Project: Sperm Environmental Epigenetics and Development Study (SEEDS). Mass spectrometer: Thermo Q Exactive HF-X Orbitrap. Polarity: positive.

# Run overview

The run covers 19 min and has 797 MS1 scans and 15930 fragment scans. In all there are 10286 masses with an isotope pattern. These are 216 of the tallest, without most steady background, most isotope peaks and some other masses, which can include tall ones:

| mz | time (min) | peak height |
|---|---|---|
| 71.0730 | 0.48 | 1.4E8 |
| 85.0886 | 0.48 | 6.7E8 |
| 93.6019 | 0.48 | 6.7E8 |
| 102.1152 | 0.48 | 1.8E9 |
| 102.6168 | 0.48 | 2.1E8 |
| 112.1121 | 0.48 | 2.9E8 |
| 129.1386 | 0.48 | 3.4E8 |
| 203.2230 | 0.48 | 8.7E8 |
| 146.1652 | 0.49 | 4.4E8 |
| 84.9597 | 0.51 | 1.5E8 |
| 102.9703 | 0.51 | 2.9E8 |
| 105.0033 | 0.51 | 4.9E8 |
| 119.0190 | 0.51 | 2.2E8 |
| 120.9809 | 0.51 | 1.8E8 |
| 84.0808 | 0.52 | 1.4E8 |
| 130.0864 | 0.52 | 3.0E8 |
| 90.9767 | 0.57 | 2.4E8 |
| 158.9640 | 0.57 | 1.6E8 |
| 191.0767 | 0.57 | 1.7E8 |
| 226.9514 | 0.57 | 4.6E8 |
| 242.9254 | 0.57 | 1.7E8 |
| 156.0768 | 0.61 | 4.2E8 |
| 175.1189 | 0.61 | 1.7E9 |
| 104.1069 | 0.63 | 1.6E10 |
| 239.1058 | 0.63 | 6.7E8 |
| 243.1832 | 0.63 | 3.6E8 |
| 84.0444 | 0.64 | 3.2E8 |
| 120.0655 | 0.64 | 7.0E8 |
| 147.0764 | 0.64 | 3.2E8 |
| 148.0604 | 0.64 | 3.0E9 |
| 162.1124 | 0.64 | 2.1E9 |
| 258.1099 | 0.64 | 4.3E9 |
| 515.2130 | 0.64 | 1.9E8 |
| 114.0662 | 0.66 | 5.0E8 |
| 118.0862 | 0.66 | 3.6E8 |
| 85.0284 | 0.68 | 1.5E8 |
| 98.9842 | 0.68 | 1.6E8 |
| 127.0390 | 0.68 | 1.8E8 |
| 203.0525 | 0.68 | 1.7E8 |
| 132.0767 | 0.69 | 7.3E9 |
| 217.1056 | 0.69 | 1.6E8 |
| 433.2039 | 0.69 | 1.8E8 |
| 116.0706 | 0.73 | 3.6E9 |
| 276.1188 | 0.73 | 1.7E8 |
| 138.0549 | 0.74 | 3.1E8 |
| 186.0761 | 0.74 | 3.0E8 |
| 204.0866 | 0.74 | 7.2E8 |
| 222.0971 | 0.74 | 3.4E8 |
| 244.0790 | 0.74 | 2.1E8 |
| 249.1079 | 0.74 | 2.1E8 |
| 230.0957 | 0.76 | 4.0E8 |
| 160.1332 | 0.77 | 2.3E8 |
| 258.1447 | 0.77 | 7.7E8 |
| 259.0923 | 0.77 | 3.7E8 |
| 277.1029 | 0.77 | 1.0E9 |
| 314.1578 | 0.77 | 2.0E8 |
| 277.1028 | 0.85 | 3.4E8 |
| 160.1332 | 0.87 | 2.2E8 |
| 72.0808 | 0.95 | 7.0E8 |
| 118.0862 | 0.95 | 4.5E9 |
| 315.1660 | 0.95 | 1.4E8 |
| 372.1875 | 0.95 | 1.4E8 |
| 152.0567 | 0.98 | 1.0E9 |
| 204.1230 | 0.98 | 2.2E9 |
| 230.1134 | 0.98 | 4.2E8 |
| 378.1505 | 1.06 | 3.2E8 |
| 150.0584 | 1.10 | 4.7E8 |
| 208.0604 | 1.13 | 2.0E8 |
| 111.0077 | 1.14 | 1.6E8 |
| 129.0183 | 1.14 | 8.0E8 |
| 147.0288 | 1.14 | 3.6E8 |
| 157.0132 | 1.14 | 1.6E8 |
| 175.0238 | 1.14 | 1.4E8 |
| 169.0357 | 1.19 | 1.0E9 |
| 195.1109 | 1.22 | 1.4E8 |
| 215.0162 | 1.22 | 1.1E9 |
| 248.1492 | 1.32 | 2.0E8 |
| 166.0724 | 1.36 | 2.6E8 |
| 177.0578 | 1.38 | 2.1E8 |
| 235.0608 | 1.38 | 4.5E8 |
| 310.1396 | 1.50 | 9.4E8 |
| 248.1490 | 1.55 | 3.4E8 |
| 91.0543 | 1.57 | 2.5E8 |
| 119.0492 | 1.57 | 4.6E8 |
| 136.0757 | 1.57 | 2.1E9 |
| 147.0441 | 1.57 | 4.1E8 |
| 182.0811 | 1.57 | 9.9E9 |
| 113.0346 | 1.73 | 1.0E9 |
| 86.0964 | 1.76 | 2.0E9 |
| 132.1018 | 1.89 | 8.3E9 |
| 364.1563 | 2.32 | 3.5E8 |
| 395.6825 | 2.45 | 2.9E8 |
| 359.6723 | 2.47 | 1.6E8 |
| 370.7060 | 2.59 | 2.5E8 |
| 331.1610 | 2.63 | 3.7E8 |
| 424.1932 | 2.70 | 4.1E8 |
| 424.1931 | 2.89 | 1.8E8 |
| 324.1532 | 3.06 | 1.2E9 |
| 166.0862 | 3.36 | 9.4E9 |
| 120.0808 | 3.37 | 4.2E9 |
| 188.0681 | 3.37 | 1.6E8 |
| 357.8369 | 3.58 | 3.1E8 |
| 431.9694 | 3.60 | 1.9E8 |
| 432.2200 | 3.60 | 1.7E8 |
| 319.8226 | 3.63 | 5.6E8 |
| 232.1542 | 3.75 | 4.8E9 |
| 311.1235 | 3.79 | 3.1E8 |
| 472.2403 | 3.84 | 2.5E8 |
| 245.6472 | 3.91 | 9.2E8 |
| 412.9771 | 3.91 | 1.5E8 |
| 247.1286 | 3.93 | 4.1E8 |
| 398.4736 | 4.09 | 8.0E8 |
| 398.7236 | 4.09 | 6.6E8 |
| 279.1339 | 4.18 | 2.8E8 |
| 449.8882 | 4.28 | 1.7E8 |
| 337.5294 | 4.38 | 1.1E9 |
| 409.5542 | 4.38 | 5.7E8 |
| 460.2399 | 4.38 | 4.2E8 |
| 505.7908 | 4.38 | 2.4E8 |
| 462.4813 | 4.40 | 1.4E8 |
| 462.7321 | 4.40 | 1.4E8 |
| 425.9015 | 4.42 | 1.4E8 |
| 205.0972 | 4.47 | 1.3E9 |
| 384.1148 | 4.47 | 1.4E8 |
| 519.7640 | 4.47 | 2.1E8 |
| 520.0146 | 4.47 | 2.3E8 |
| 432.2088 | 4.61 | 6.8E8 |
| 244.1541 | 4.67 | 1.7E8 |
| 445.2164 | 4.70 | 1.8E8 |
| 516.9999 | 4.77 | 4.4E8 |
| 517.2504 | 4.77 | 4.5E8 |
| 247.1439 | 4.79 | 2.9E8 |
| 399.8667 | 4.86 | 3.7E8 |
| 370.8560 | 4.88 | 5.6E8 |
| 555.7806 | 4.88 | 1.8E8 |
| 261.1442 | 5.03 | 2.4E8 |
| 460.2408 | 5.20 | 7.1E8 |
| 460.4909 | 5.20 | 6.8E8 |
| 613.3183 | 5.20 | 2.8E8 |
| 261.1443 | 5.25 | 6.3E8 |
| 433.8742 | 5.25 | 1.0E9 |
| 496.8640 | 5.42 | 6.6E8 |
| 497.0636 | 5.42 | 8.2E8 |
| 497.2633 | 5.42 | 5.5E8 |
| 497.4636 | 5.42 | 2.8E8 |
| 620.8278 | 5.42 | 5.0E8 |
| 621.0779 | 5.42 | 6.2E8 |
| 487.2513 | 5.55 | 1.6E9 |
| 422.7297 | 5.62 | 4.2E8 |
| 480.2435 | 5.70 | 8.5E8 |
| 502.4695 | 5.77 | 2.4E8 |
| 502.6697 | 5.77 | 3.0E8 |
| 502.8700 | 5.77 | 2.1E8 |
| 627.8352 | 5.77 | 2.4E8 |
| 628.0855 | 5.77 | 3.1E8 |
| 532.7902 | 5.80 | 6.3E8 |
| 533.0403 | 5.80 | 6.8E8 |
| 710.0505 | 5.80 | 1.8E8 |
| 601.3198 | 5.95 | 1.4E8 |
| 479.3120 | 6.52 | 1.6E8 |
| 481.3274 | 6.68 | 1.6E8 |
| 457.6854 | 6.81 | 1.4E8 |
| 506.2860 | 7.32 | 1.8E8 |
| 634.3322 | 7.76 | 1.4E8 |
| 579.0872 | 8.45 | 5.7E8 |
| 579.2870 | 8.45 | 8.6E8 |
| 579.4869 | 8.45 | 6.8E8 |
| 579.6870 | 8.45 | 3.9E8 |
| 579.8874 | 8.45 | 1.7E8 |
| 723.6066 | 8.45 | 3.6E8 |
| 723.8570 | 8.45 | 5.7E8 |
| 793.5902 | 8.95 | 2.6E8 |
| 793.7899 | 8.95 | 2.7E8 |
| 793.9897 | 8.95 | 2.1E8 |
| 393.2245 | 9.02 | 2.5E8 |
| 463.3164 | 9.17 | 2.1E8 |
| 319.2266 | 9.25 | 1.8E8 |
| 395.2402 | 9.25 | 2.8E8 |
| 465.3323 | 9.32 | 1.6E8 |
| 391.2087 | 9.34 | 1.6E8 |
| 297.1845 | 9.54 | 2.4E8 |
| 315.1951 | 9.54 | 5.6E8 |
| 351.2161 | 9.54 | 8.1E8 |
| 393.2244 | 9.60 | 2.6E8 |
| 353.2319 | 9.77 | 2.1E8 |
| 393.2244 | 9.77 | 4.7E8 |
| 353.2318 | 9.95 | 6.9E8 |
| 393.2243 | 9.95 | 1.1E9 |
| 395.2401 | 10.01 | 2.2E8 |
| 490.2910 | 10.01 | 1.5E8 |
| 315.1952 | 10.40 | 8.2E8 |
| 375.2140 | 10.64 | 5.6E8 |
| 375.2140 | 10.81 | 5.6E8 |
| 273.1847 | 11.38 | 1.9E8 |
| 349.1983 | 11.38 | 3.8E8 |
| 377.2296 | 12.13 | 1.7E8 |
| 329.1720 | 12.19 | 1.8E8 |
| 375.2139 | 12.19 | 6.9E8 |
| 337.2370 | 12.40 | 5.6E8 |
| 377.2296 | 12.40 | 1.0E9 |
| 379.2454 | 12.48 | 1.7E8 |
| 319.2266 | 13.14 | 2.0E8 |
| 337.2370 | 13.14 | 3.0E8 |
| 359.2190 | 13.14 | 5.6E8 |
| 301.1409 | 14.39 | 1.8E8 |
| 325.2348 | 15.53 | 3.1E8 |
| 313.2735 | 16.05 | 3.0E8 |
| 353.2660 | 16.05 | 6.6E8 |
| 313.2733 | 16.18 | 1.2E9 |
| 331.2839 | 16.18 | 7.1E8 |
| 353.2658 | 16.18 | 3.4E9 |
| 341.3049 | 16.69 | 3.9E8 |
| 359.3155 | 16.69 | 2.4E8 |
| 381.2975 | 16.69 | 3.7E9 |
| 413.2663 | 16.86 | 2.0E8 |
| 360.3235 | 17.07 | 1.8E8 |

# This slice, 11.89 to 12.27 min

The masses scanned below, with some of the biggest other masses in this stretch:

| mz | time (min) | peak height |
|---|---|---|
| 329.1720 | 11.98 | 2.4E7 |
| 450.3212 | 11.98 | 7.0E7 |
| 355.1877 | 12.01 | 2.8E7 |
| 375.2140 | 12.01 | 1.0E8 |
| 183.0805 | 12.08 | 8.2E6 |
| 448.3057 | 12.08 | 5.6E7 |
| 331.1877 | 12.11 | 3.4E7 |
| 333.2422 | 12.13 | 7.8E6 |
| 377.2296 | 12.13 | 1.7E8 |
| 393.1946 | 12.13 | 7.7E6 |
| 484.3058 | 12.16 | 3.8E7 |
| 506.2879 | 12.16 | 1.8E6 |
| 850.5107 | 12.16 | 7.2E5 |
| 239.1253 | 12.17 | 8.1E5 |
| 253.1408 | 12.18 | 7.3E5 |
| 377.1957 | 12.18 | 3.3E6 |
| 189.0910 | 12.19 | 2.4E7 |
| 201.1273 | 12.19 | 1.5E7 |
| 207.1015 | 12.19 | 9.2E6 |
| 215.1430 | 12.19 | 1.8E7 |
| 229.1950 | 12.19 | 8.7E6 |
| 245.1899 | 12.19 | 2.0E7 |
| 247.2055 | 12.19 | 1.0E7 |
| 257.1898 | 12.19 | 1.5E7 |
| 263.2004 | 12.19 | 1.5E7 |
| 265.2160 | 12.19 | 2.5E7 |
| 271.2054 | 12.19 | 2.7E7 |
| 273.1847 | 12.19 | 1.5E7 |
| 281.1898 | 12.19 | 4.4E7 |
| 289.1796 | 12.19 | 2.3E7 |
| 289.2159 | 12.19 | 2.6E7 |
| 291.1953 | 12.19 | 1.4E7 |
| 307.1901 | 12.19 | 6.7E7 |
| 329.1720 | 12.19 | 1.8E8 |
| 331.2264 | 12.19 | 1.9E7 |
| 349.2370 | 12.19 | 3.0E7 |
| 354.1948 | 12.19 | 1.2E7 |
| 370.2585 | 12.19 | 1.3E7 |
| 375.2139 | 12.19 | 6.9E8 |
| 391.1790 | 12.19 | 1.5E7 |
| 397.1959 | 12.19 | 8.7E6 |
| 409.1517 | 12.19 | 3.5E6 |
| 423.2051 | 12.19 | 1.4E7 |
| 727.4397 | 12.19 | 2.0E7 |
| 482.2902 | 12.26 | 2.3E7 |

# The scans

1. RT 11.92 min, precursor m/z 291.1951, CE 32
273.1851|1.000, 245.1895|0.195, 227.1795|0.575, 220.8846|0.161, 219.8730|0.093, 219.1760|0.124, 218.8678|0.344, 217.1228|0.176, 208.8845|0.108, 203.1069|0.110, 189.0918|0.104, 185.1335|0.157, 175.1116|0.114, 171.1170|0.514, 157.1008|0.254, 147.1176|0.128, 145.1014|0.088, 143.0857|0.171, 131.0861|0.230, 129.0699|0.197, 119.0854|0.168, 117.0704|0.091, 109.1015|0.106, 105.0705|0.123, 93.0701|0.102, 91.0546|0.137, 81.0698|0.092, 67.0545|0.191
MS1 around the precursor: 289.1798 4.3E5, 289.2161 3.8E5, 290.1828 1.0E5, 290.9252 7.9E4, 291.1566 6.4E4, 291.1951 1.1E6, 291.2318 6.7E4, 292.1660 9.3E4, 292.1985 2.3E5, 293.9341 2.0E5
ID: The ion is C18H27O3+. Confidence 1.00.
Annotated peaks: 67.0545 C5H7+; 81.0698 C6H9+; 91.0546 C7H7+; 93.0701 C7H9+; 105.0705 C8H9+; 109.1015 C8H13+; 117.0704 C9H9+; 119.0854 C9H11+; 129.0699 C10H9+; 131.0861 C10H11+; 143.0857 C11H11+; 145.1014 C11H13+; 147.1176 C11H15+; 157.1008 C12H13+; 171.1170 C13H15+; 175.1116 C12H15O+; 185.1335 C14H17+; 189.0918 C12H13O2+; 203.1069 C13H15O2+ loss of C5H12O; 217.1228 C14H17O2+ loss of C4H10O; 227.1795 C17H23+ loss of CH2O2 + H2O; 245.1895 C17H25O+ loss of CH2O2; 273.1851 C18H25O2+ loss of H2O

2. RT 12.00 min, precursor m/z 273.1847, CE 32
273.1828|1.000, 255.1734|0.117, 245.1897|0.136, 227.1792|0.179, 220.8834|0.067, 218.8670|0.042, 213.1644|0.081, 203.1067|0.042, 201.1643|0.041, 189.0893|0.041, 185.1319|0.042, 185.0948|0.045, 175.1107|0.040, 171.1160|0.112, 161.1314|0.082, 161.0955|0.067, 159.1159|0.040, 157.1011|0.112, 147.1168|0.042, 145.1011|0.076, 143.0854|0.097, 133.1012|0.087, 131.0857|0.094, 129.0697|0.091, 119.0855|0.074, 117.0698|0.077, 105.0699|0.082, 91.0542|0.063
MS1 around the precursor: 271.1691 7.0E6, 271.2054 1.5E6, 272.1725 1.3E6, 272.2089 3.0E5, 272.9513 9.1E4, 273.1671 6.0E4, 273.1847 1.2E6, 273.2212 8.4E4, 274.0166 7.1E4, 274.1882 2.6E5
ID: Losses from the precursor: H2O to 255.1734, CO to 245.1897, CH2O2 to 227.1792, C2H4O2 to 213.1644. Low-mass fragments fit 157.1011 C12H13+, 147.1168 C11H15+, 145.1011 C11H13+, 143.0854 C11H11+, 133.1012 C10H13+, 131.0857 C10H11+, 129.0697 C10H9+, 119.0855 C9H11+, 117.0698 C9H9+, 105.0699 C8H9+, 91.0542 C7H7+. No confident formula. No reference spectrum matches.

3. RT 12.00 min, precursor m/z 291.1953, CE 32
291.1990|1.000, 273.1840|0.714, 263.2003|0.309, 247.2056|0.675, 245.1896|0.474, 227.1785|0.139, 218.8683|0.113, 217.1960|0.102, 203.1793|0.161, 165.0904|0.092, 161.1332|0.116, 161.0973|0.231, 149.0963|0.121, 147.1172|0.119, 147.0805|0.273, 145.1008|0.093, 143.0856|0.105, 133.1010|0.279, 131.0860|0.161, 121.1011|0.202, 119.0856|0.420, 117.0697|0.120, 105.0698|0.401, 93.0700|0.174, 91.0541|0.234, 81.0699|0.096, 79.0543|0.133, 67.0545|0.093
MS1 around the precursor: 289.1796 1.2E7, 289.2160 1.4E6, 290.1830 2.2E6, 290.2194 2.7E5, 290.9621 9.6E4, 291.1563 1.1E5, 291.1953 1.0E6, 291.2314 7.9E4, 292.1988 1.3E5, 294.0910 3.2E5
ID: Losses from the precursor: H2O to 273.1840, CO to 263.2003, CO2 to 247.2056, CH2O2 to 245.1896. Low-mass fragments fit 161.1332 C12H17+, 149.0963 C10H13O+, 147.1172 C11H15+, 145.1008 C11H13+, 143.0856 C11H11+, 133.1010 C10H13+, 131.0860 C10H11+, 121.1011 C9H13+, 119.0856 C9H11+, 117.0697 C9H9+, 105.0698 C8H9+, 93.0700 C7H9+, 91.0541 C7H7+, 81.0699 C6H9+, 79.0543 C6H7+, 67.0545 C5H7+. No confident formula. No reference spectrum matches.

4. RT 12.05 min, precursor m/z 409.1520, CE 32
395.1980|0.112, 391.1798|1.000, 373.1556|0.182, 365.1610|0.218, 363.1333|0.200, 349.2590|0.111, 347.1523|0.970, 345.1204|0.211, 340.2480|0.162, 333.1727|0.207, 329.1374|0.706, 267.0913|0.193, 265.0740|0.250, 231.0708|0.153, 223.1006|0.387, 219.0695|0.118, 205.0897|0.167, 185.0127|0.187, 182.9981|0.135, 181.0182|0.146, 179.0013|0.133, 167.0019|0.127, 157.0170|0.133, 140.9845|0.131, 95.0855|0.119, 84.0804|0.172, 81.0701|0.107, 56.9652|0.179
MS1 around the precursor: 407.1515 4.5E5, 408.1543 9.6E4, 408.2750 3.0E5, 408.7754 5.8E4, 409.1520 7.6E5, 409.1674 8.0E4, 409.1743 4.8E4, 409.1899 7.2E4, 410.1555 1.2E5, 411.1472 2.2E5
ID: Low-mass fragments fit 95.0855 C7H11+, 84.0804 C5H10N+, 81.0701 C6H9+. No confident formula. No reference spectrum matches.

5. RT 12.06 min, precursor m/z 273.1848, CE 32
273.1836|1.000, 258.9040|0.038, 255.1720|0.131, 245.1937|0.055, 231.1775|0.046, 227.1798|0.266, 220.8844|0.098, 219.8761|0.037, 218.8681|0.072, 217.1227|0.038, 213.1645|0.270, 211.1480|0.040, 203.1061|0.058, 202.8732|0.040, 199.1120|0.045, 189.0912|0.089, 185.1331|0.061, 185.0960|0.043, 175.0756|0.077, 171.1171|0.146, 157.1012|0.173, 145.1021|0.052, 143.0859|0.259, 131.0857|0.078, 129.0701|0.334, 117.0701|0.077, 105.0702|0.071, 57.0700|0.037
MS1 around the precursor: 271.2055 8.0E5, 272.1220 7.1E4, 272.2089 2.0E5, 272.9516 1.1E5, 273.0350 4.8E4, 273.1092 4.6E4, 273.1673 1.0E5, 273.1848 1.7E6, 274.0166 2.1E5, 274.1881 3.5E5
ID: The ion is C18H25O2+. Confidence 0.99.
Annotated peaks: 57.0700 C4H9+; 105.0702 C8H9+; 117.0701 C9H9+; 129.0701 C10H9+; 131.0857 C10H11+; 143.0859 C11H11+; 145.1021 C11H13+; 157.1012 C12H13+; 171.1171 C13H15+; 175.0756 C11H11O2+ loss of C7H14; 185.0960 C13H13O+ loss of C5H12O; 185.1331 C14H17+ loss of C4H8O2; 189.0912 C12H13O2+ loss of C6H12; 199.1120 C14H15O+ loss of C4H10O; 203.1061 C13H15O2+ loss of C5H10; 211.1480 C16H19+ loss of C2H6O2; 213.1645 C16H21+ loss of C2H4O2; 217.1227 C14H17O2+ loss of C4H8; 227.1798 C17H23+ loss of CH2O2; 273.1836 C18H25O2+ precursor

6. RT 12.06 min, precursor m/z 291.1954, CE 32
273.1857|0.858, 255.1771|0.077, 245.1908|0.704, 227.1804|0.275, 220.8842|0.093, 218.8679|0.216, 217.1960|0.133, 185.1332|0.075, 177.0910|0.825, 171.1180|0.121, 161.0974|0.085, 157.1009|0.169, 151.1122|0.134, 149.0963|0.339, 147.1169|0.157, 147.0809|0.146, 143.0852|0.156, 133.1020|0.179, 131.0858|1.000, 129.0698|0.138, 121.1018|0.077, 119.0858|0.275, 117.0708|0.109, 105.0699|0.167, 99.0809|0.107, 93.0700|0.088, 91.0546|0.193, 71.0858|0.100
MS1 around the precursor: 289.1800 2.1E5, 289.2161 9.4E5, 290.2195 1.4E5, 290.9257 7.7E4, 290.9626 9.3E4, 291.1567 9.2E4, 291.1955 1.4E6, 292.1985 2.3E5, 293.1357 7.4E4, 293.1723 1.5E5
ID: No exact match. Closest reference: 12,15-dihydroxy-7-methyl-8-oxabicyclo[11.3.0]hexadeca-2,10-dien-9-one, CC1CCCC=CC2CC(O)CC2C(O)C=CC(=O)O1 ([M+H-H2O]+ 263.1642), shifted by +28.0313 (+C2H4). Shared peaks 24, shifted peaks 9. Ion formula C18H27O3+. The formula is firmer than the structure.
Annotated peaks: 91.0546 C7H7+; 93.0700 C7H9+; 105.0699 C8H9+; 117.0708 C9H9+; 119.0858 C9H11+; 121.1018 C9H13+; 129.0698 C10H9+; 131.0858 C10H11+; 133.1020 C10H13+; 143.0852 C11H11+; 147.0809 C10H11O+; 147.1169 C11H15+; 151.1122 C10H15O+; 157.1009 C12H13+; 177.0910 C11H13O2+; 185.1332 C14H17+; 217.1960 C16H25+ loss of C2H2O3; 227.1804 C17H23+ loss of CH2O2 + H2O; 245.1908 C17H25O+ loss of CH2O2; 273.1857 C18H25O2+ loss of H2O

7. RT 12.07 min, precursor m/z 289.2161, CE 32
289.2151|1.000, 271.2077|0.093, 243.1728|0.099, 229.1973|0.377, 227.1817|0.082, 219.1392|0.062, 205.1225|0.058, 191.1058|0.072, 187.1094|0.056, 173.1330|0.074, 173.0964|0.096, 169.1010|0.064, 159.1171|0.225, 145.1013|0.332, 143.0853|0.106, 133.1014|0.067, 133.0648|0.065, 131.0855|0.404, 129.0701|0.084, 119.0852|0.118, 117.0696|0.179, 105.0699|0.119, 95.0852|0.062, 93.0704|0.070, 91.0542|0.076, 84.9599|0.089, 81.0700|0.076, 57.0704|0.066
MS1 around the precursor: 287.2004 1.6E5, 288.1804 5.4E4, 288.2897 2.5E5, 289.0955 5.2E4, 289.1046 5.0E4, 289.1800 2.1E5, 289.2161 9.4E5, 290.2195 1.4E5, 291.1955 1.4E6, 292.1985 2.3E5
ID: The ion is C19H29O2+. Confidence 1.00.
Annotated peaks: 57.0704 C4H9+; 81.0700 C6H9+; 91.0542 C7H7+; 93.0704 C7H9+; 95.0852 C7H11+; 105.0699 C8H9+; 117.0696 C9H9+; 119.0852 C9H11+; 129.0701 C10H9+; 131.0855 C10H11+; 133.0648 C9H9O+; 133.1014 C10H13+; 143.0853 C11H11+; 145.1013 C11H13+; 159.1171 C12H15+; 173.0964 C12H13O+; 173.1330 C13H17+; 191.1058 C12H15O2+ loss of C7H14; 205.1225 C13H17O2+ loss of C6H12; 289.2151 C19H29O2+ precursor

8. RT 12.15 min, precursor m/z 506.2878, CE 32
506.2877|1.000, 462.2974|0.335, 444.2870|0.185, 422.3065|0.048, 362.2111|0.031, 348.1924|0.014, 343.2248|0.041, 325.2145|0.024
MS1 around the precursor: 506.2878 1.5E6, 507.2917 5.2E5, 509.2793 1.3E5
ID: Likely formula C29H41NO5 ([M+Na]+, ion C29H41NNaO5+). This ion alone may not settle the call. Confidence 0.84.
Annotated peaks: 325.2145 C20H30NaO2+; 343.2248 C20H32NaO3+; 348.1924 C21H27NNaO2+; 362.2111 C24H28NO2+; 422.3065 C28H40NO2+ loss of CHNaO3; 444.2870 C28H39NNaO2+ loss of CH2O3; 462.2974 C28H41NNaO3+ loss of CO2; 506.2877 C29H41NNaO5+ precursor

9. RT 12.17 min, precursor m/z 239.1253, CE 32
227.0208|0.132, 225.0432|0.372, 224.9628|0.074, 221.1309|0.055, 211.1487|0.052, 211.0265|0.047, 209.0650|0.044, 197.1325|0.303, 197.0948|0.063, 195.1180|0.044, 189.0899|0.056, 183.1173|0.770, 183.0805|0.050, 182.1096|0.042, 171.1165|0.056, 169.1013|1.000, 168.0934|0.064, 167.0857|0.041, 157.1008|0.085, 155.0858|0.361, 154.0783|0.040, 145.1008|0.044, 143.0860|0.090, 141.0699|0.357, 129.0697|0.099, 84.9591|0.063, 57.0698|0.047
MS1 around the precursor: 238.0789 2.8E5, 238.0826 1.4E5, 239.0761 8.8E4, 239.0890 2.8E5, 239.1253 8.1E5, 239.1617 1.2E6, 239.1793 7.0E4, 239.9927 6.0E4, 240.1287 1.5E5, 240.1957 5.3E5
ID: Likely siloxane background ion. This scan alone may not settle the call. Confidence 0.93. The spectrum may be mixed.

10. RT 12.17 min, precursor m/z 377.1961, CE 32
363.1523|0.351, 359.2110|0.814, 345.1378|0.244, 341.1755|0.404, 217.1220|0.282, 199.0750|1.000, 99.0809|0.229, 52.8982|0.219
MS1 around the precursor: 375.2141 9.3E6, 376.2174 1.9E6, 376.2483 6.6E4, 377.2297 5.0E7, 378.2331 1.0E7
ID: Losses from the precursor: 2 H2O to 341.1755. Low-mass fragments fit 99.0809 C6H11O+. No confident formula. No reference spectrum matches. The spectrum may be mixed.

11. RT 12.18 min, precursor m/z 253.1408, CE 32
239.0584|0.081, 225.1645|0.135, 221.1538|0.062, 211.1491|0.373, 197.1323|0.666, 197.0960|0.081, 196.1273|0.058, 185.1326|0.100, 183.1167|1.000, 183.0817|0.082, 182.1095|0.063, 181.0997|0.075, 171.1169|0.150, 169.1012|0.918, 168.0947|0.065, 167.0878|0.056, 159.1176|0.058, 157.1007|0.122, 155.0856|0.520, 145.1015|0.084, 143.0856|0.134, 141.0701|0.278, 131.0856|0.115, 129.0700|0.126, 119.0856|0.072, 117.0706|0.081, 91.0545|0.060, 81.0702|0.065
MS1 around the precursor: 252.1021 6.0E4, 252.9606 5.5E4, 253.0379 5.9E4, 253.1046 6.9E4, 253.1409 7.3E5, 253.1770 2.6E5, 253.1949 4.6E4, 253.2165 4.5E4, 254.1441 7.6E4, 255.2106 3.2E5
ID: Ion formula probably C12H22NaO4+. This spectrum alone may not be enough to confirm it.

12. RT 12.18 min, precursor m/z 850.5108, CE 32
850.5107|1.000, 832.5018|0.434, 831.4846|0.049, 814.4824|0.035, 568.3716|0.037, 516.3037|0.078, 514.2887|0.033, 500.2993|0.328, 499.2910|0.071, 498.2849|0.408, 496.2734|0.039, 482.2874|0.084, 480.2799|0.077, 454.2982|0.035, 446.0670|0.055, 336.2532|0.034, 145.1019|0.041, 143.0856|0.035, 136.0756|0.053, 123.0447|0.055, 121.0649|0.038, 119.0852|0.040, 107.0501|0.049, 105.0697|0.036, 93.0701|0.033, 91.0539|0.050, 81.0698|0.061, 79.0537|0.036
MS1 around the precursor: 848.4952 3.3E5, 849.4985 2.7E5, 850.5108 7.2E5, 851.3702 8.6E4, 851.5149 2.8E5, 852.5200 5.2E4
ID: Losses from the precursor: H2O to 832.5018. Low-mass fragments fit 145.1019 C11H13+, 143.0856 C11H11+, 136.0756 C8H10NO+, 123.0447 C7H7O2+, 121.0649 C8H9O+, 119.0852 C9H11+, 105.0697 C8H9+, 93.0701 C7H9+, 91.0539 C7H7+, 81.0698 C6H9+, 79.0537 C6H7+. No confident formula. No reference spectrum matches.

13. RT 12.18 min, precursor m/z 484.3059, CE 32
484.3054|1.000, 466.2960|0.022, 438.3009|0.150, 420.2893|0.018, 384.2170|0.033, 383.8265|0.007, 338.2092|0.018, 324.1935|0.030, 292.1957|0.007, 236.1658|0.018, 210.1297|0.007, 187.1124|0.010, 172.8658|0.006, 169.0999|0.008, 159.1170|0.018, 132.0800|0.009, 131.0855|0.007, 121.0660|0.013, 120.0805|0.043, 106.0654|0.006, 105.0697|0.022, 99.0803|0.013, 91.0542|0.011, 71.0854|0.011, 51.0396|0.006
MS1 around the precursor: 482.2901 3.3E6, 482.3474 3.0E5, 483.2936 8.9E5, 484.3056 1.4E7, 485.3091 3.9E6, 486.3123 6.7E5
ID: Appears at about the same time as scan 8, and together they fit one molecule, C29H41NO5, as [M+Na]+ there and [M+H]+ here. So this ion is probably C29H42NO5+.
Annotated peaks: 71.0854 C5H11+; 91.0542 C7H7+; 99.0803 C6H11O+; 105.0697 C8H9+; 106.0654 C7H8N+; 120.0805 C8H10N+; 131.0855 C10H11+; 132.0800 C9H10N+; 159.1170 C12H15+; 187.1124 C13H15O+; 324.1935 C18H28O5+•; 338.2092 C19H30O5+•; 384.2170 C23H30NO4+; 420.2893 C28H38NO2+ loss of CH2O2 + H2O; 438.3009 C28H40NO3+ loss of CH2O2; 466.2960 C29H40NO4+ loss of H2O; 484.3054 C29H42NO5+ precursor

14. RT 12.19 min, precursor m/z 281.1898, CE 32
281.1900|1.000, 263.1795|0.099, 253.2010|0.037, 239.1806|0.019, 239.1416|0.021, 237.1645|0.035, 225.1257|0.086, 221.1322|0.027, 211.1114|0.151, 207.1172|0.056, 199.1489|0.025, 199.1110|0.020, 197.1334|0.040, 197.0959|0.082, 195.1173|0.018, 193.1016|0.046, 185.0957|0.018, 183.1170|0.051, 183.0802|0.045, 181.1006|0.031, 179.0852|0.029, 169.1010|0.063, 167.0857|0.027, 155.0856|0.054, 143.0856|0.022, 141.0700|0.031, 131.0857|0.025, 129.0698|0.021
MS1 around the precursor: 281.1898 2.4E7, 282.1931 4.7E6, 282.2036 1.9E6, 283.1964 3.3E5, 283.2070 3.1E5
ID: Tentatively 15-deoxy-PGJ2, CCCCCC=CC=C1C(=O)C=CC1CC=CCCCC(=O)O or a related isomer (C20H28O3, [M+H-2H2O]+). Confidence 0.52.
Possible structures for C20H28O3 [M+H-2H2O]+ (probability): 15-deoxy-PGJ2, CCCCCC=CC=C1C(=O)C=CC1CC=CCCCC(=O)O, p=21%; something else, p=79%
Annotated peaks: 129.0698 C10H9+; 131.0857 C10H11+; 141.0700 C11H9+; 143.0856 C11H11+; 155.0856 C12H11+; 167.0857 C13H11+; 169.1010 C13H13+; 179.0852 C14H11+; 181.1006 C14H13+; 183.0802 C13H11O+ loss of C7H14; 183.1170 C14H15+ loss of C6H10O; 185.0957 C13H13O+ loss of C7H12; 193.1016 C15H13+ loss of C5H12O; 195.1173 C15H15+ loss of C5H10O; 197.0959 C14H13O+ loss of C6H12; 197.1334 C15H17+ loss of C5H8O; 199.1110 C14H15O+ loss of C6H10; 199.1489 C15H19+ loss of C5H6O; 207.1172 C16H15+ loss of C4H10O; 211.1114 C15H15O+ loss of C5H10; 221.1322 C17H17+ loss of C3H8O; 237.1645 C18H21+ loss of C2H4O; 239.1806 C18H23+ loss of C2H2O; 263.1795 C20H23+ loss of H2O; 281.1900 C20H25O+ precursor

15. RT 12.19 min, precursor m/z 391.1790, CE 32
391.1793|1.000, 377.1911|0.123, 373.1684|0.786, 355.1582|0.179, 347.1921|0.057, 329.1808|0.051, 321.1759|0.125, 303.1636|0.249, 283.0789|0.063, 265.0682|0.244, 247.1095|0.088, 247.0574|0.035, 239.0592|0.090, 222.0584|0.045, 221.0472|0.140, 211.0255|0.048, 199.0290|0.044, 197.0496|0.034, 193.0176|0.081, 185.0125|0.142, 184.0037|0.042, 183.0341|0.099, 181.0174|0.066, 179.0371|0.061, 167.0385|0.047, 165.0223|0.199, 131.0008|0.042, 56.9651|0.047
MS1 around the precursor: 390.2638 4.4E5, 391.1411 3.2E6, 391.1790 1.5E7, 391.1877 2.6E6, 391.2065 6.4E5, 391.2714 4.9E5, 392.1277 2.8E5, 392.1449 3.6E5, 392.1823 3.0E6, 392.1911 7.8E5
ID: Likely metal adduct ion. Confidence 0.56.

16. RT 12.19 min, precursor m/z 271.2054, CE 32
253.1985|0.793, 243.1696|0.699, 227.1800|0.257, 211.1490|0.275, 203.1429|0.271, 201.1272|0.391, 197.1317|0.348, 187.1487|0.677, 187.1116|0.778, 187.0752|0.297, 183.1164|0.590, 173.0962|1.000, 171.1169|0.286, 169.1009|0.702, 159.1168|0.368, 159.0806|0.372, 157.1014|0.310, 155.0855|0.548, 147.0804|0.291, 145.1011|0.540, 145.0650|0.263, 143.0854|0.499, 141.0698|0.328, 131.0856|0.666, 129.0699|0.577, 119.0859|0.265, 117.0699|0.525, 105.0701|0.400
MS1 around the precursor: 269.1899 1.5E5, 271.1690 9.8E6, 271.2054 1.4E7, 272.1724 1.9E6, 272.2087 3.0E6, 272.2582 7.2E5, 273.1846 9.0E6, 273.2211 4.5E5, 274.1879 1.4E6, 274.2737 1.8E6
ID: Losses from the precursor: C5H8 to 203.1429. Low-mass fragments fit 171.1169 C13H15+, 169.1009 C13H13+, 159.1168 C12H15+, 157.1014 C12H13+, 155.0855 C12H11+, 145.1011 C11H13+, 143.0854 C11H11+, 141.0698 C11H9+, 131.0856 C10H11+, 129.0699 C10H9+, 119.0859 C9H11+, 117.0699 C9H9+, 105.0701 C8H9+. No confident formula. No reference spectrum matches.

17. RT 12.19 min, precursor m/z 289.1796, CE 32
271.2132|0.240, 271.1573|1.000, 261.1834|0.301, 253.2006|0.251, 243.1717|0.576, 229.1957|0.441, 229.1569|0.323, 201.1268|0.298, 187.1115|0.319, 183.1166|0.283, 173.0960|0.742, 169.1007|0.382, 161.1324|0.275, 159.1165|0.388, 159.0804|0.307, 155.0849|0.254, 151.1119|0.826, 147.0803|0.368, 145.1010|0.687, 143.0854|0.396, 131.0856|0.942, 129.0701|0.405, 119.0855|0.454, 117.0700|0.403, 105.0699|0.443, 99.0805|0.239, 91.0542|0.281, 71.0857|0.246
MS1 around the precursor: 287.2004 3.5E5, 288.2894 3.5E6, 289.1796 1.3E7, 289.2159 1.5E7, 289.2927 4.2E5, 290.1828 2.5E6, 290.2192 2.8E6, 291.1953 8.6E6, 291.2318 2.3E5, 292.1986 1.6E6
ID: The ion is C18H25O3+. Confidence 1.00. The spectrum may be mixed.
Annotated peaks: 71.0857 C5H11+; 91.0542 C7H7+; 99.0805 C6H11O+; 105.0699 C8H9+; 117.0700 C9H9+; 119.0855 C9H11+; 129.0701 C10H9+; 131.0856 C10H11+; 143.0854 C11H11+; 145.1010 C11H13+; 147.0803 C10H11O+; 151.1119 C10H15O+; 155.0849 C12H11+; 159.0804 C11H11O+; 159.1165 C12H15+; 161.1324 C12H17+; 169.1007 C13H13+; 173.0960 C12H13O+; 183.1166 C14H15+; 187.1115 C13H15O+; 201.1268 C14H17O+ loss of C4H8O2

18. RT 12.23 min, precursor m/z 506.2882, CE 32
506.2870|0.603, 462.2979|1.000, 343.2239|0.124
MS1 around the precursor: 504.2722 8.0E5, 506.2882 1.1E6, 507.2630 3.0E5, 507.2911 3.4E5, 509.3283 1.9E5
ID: Likely formula C29H41NO5 ([M+Na]+, ion C29H41NNaO5+). This ion alone may not settle the call. Confidence 0.84.
Annotated peaks: 343.2239 C20H32NaO3+; 462.2979 C28H41NNaO3+ loss of CO2; 506.2870 C29H41NNaO5+ precursor

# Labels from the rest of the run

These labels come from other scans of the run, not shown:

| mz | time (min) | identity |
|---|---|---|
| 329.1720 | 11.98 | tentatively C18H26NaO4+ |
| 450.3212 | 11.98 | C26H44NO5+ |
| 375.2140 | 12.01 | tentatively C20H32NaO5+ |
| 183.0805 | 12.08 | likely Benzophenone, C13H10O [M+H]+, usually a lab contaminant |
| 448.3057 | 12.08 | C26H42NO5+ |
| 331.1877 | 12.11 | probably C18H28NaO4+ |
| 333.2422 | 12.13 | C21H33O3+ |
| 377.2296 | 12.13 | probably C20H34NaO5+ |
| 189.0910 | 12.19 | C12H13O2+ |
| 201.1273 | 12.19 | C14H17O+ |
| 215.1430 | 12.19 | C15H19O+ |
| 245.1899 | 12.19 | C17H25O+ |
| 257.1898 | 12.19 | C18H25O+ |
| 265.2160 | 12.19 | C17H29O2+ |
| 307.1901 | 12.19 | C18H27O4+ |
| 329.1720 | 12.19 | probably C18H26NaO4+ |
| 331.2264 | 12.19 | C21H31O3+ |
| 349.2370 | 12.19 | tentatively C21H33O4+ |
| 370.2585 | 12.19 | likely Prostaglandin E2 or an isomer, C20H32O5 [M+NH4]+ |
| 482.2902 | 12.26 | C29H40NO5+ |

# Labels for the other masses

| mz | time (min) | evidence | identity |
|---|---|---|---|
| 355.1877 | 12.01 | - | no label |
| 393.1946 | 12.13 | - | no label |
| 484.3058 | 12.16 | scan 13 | probably C29H41NO5 [M+H]+ |
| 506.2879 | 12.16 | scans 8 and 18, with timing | probably [M+Na]+ of the molecule that gives 484.3058 (C29H41NO5) |
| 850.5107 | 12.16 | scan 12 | no label |
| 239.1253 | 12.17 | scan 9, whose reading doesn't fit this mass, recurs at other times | no label (perhaps background, or a peak's tail) |
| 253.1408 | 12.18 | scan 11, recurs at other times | tentatively C12H22NaO4+ (perhaps background, or a peak's tail) |
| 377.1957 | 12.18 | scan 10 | no label |
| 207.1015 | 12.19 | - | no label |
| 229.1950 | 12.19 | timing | probably [M+H-2H2O]+ of the molecule that gives 265.2160 (C17H28O2) |
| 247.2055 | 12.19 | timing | probably [M+H-H2O]+ of the molecule that gives 265.2160 (C17H28O2) |
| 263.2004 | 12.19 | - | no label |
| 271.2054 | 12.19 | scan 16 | no label |
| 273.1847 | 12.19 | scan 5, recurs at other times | C18H25O2+ (perhaps background, or a peak's tail) |
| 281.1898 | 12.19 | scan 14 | tentatively 15-deoxy-PGJ2 or an isomer, C20H28O3 [M+H-2H2O]+ |
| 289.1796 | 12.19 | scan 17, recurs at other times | C18H25O3+ (the spectrum may be mixed) (perhaps background, or a peak's tail) |
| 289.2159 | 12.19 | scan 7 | C19H29O2+ |
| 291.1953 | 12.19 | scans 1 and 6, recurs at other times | C18H27O3+ (perhaps background, or a peak's tail) |
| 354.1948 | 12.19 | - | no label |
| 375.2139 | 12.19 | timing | probably [M+Na]+ of the molecule that gives 370.2585 (likely Prostaglandin E2 or an isomer) |
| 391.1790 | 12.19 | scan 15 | probably a metal adduct ion |
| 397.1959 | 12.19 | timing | probably [M+2Na-H]+ of the molecule that gives 370.2585 (likely Prostaglandin E2 or an isomer) |
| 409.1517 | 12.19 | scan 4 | no label |
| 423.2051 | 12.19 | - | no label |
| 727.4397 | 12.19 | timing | probably [2M+Na]+ of the molecule that gives 370.2585 (likely Prostaglandin E2 or an isomer) |

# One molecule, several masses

- At 12.16 min, 2 masses probably come from one molecule, C29H41NO5: 484.3058 [M+H]+ and 506.2879 [M+Na]+.
- At 12.19 min, 4 masses probably come from one molecule, likely Prostaglandin E2 or an isomer (C20H32O5): 370.2585 [M+NH4]+, 375.2139 [M+Na]+, 397.1959 [M+2Na-H]+ and 727.4397 [2M+Na]+.
- At 12.19 min, 3 masses probably come from one molecule, C17H28O2: 265.2160 [M+H]+, 247.2055 [M+H-H2O]+ and 229.1950 [M+H-2H2O]+.